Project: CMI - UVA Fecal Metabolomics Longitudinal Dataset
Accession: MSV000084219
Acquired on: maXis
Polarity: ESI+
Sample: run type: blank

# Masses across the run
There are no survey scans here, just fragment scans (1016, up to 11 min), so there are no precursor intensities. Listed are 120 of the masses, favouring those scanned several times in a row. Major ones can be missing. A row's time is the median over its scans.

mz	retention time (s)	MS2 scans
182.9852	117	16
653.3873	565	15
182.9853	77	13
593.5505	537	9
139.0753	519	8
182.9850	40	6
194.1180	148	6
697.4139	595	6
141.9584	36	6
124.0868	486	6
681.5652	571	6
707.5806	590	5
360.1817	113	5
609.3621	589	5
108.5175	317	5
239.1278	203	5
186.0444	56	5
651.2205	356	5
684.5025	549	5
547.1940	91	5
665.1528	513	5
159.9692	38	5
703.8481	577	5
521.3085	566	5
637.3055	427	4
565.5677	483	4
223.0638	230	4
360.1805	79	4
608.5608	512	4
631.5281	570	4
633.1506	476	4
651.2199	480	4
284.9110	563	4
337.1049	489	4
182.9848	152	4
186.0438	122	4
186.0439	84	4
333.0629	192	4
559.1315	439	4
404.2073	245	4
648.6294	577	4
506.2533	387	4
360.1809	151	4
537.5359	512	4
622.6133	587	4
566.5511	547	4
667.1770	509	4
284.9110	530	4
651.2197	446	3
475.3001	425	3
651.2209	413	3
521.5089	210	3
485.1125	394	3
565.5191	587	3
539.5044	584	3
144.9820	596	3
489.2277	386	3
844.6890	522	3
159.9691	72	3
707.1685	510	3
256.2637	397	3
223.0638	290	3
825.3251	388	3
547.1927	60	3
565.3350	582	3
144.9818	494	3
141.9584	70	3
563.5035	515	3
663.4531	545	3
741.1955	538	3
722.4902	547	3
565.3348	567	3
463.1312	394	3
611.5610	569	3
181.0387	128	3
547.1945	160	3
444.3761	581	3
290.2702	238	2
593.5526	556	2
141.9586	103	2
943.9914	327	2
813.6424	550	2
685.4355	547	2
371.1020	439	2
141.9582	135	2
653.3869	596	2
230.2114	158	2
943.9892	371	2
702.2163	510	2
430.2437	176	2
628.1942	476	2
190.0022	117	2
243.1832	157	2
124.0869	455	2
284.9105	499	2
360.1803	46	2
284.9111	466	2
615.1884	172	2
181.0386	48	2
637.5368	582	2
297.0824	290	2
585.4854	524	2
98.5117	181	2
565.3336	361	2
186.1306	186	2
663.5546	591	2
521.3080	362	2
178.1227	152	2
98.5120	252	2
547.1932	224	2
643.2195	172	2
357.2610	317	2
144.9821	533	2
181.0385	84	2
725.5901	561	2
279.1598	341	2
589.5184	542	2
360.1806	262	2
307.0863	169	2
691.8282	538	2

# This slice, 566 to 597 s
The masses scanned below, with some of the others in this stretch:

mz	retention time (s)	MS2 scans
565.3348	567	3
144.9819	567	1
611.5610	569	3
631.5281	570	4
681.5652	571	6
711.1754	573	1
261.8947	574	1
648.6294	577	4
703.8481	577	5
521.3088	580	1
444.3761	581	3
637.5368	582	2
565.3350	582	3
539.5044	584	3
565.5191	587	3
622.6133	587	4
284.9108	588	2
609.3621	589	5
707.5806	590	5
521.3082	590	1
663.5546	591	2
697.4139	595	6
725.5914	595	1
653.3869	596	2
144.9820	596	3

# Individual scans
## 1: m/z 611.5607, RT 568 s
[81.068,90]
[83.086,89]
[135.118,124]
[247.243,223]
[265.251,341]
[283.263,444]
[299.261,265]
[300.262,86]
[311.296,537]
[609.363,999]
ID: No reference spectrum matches. No confident formula. Fragments with one fitting formula: 135.118 C10H15+, 83.086 C6H11+.

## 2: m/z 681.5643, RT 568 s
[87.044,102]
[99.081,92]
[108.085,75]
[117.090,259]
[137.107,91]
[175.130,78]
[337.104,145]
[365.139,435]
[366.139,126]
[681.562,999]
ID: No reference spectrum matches. No confident formula. Fragments with one fitting formula: 137.107 C8H13N2+, 99.081 C6H11O+, 87.044 C4H7O2+.

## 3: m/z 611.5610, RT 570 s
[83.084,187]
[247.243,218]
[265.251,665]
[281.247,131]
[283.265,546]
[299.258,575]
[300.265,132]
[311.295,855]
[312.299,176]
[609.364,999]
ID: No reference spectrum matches. No confident formula.

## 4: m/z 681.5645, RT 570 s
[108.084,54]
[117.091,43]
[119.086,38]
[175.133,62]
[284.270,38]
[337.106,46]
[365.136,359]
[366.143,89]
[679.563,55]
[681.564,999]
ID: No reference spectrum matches. No confident formula. Fragments with one fitting formula: 119.086 C9H11+.

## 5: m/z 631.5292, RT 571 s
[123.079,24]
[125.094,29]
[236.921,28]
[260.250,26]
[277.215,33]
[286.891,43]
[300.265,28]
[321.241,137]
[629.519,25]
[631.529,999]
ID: Fragments: 321.241 C20H33O3+, 277.215 C18H29O2+. Tentative composition C40H71O5+.

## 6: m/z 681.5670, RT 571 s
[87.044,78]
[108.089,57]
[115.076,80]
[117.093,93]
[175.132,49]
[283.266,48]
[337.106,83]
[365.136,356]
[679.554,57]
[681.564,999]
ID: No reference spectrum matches. No confident formula. Fragments with one fitting formula: 115.076 C6H11O2+, 87.044 C4H7O2+.

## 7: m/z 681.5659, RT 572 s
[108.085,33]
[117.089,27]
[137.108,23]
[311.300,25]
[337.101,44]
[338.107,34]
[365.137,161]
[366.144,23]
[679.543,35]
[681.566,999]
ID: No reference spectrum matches. No confident formula. Fragments with one fitting formula: 137.108 C8H13N2+.

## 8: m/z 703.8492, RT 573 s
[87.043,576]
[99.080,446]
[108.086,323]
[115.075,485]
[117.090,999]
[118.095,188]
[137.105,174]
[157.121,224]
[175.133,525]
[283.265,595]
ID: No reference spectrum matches. No confident formula. Fragments with one fitting formula: 87.043 C4H7O2+.

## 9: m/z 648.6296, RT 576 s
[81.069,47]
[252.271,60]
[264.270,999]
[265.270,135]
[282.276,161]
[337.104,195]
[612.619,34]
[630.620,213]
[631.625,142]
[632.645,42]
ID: Peaks explained: 630.620 C42H80NO2+, 264.270 C18H34N+. A weak lead: Cer 42:2;O2, C42H81NO3, [M+H]+. Confidence 0.58.

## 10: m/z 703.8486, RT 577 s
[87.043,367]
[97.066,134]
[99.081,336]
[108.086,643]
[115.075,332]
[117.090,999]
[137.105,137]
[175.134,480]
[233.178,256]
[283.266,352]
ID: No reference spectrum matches. No confident formula. Fragments with one fitting formula: 97.066 C6H9O+, 87.043 C4H7O2+.

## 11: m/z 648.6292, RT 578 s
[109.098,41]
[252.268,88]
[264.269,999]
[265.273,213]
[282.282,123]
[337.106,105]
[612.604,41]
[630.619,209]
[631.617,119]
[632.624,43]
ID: Assigned ions: 630.619 C42H80NO2+, 612.604 C42H78NO+, 264.269 C18H34N+, 252.268 C17H34N+. A weak lead: Cer 42:2;O2, C42H81NO3, [M+H]+. Confidence 0.59.

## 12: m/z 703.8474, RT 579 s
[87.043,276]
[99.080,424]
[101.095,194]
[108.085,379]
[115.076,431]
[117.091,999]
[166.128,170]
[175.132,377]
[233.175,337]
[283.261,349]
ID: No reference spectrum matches. No confident formula. Fragments with one fitting formula: 115.076 C6H11O2+.

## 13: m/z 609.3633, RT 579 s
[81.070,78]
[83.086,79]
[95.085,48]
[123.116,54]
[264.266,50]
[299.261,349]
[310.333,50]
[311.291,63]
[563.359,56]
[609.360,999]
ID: Tentative composition C33H53O10+. The call may need more than this one scan.

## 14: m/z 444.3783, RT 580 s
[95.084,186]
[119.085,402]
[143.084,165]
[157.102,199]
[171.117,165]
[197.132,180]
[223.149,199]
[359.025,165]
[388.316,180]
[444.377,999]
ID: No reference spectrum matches. No confident formula. Mass differences fit C4H8 to 388.316. Fragments with one fitting formula: 171.117 C13H15+, 157.102 C12H13+.

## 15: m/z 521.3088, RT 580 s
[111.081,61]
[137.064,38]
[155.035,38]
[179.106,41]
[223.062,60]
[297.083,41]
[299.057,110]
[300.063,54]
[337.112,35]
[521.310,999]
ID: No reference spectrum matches. No confident formula. Fragments with one fitting formula: 111.081 C7H11O+.

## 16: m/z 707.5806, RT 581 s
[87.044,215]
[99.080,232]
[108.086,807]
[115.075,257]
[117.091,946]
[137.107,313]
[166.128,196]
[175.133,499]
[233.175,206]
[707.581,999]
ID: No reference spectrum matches. No confident formula. Fragments with one fitting formula: 137.107 C8H13N2+, 87.044 C4H7O2+.

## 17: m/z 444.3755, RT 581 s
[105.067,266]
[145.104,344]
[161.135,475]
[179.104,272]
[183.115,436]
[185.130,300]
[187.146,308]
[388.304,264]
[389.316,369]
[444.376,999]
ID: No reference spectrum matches. No confident formula.

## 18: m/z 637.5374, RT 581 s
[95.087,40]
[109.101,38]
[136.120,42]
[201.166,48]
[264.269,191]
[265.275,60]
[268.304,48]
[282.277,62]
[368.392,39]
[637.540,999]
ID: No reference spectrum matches. No confident formula. Fragments with one fitting formula: 109.101 C8H13+.

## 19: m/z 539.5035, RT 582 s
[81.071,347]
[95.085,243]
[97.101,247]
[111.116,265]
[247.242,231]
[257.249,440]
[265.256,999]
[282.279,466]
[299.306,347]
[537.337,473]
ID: Assigned ions: 257.249 C16H33O2+, 111.116 C8H15+, 97.101 C7H13+, 81.071 C6H9+. Tentative composition C34H67O4+. Some main peaks are unassigned, so the spectrum may be mixed.

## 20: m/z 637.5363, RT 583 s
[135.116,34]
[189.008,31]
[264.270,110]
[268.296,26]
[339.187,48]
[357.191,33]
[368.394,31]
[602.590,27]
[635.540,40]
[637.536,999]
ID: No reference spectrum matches. No confident formula. Fragments with one fitting formula: 135.116 C10H15+.

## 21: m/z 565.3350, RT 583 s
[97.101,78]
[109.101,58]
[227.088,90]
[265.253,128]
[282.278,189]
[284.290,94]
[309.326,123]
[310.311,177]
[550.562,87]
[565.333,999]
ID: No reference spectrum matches. No confident formula. Fragments with one fitting formula: 109.101 C8H13+, 97.101 C7H13+.

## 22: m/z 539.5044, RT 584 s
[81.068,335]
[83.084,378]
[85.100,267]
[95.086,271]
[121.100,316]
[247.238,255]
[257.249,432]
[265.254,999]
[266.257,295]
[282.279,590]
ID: Composition C34H67O4+; not identified further. A better scan would help confirm this.

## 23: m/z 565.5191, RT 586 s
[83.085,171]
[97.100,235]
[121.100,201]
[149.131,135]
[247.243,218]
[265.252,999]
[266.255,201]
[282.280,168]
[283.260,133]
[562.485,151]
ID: Composition C36H69O4+; not identified further. Confidence 0.98. Likely class: Fatty Acyls. A better scan would help confirm this.

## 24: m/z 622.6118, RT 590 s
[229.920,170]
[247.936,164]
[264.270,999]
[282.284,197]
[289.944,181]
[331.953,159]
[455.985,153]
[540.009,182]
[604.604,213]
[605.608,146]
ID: Assigned ions: 604.604 C40H78NO2+, 264.270 C18H34N+. Likely formula C40H79NO3 ([M+H]+, ion C40H80NO3+).

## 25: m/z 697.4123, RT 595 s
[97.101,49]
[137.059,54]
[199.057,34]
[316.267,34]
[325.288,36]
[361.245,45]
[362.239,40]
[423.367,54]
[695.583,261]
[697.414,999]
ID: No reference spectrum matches. No confident formula. Fragments with one fitting formula: 97.101 C7H13+.

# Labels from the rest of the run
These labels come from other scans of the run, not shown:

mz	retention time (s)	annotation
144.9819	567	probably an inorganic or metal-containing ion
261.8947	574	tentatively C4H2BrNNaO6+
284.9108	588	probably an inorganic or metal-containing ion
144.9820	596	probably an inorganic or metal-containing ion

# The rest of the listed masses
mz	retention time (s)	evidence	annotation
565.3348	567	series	likely a PEG-type polymer or detergent, in a series 44.026 Da apart in neutral mass
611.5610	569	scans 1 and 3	unknown
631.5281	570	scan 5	tentatively C40H71O5+
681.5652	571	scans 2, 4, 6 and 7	unknown
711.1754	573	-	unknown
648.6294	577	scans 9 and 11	tentatively Cer 42:2;O2, C42H81NO3 [M+H]+
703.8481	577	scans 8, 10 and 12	unknown
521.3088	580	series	likely a PEG-type polymer or detergent, in a series 44.026 Da apart in neutral mass
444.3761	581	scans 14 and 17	unknown
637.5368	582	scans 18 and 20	unknown
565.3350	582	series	likely a PEG-type polymer or detergent, in a series 44.026 Da apart in neutral mass
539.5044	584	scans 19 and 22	tentatively C34H67O4+ (the spectrum may be mixed)
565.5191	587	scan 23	probably C36H69O4+
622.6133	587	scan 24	probably C40H79NO3 [M+H]+
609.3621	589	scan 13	tentatively C33H53O10+, in a PEG-type series, so probably a contaminant
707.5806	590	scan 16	unknown
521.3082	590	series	likely a PEG-type polymer or detergent, in a series 44.026 Da apart in neutral mass
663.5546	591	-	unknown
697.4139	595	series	likely a PEG-type polymer or detergent, in a series 44.026 Da apart in neutral mass
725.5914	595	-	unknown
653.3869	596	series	likely a PEG-type polymer or detergent, in a series 44.026 Da apart in neutral mass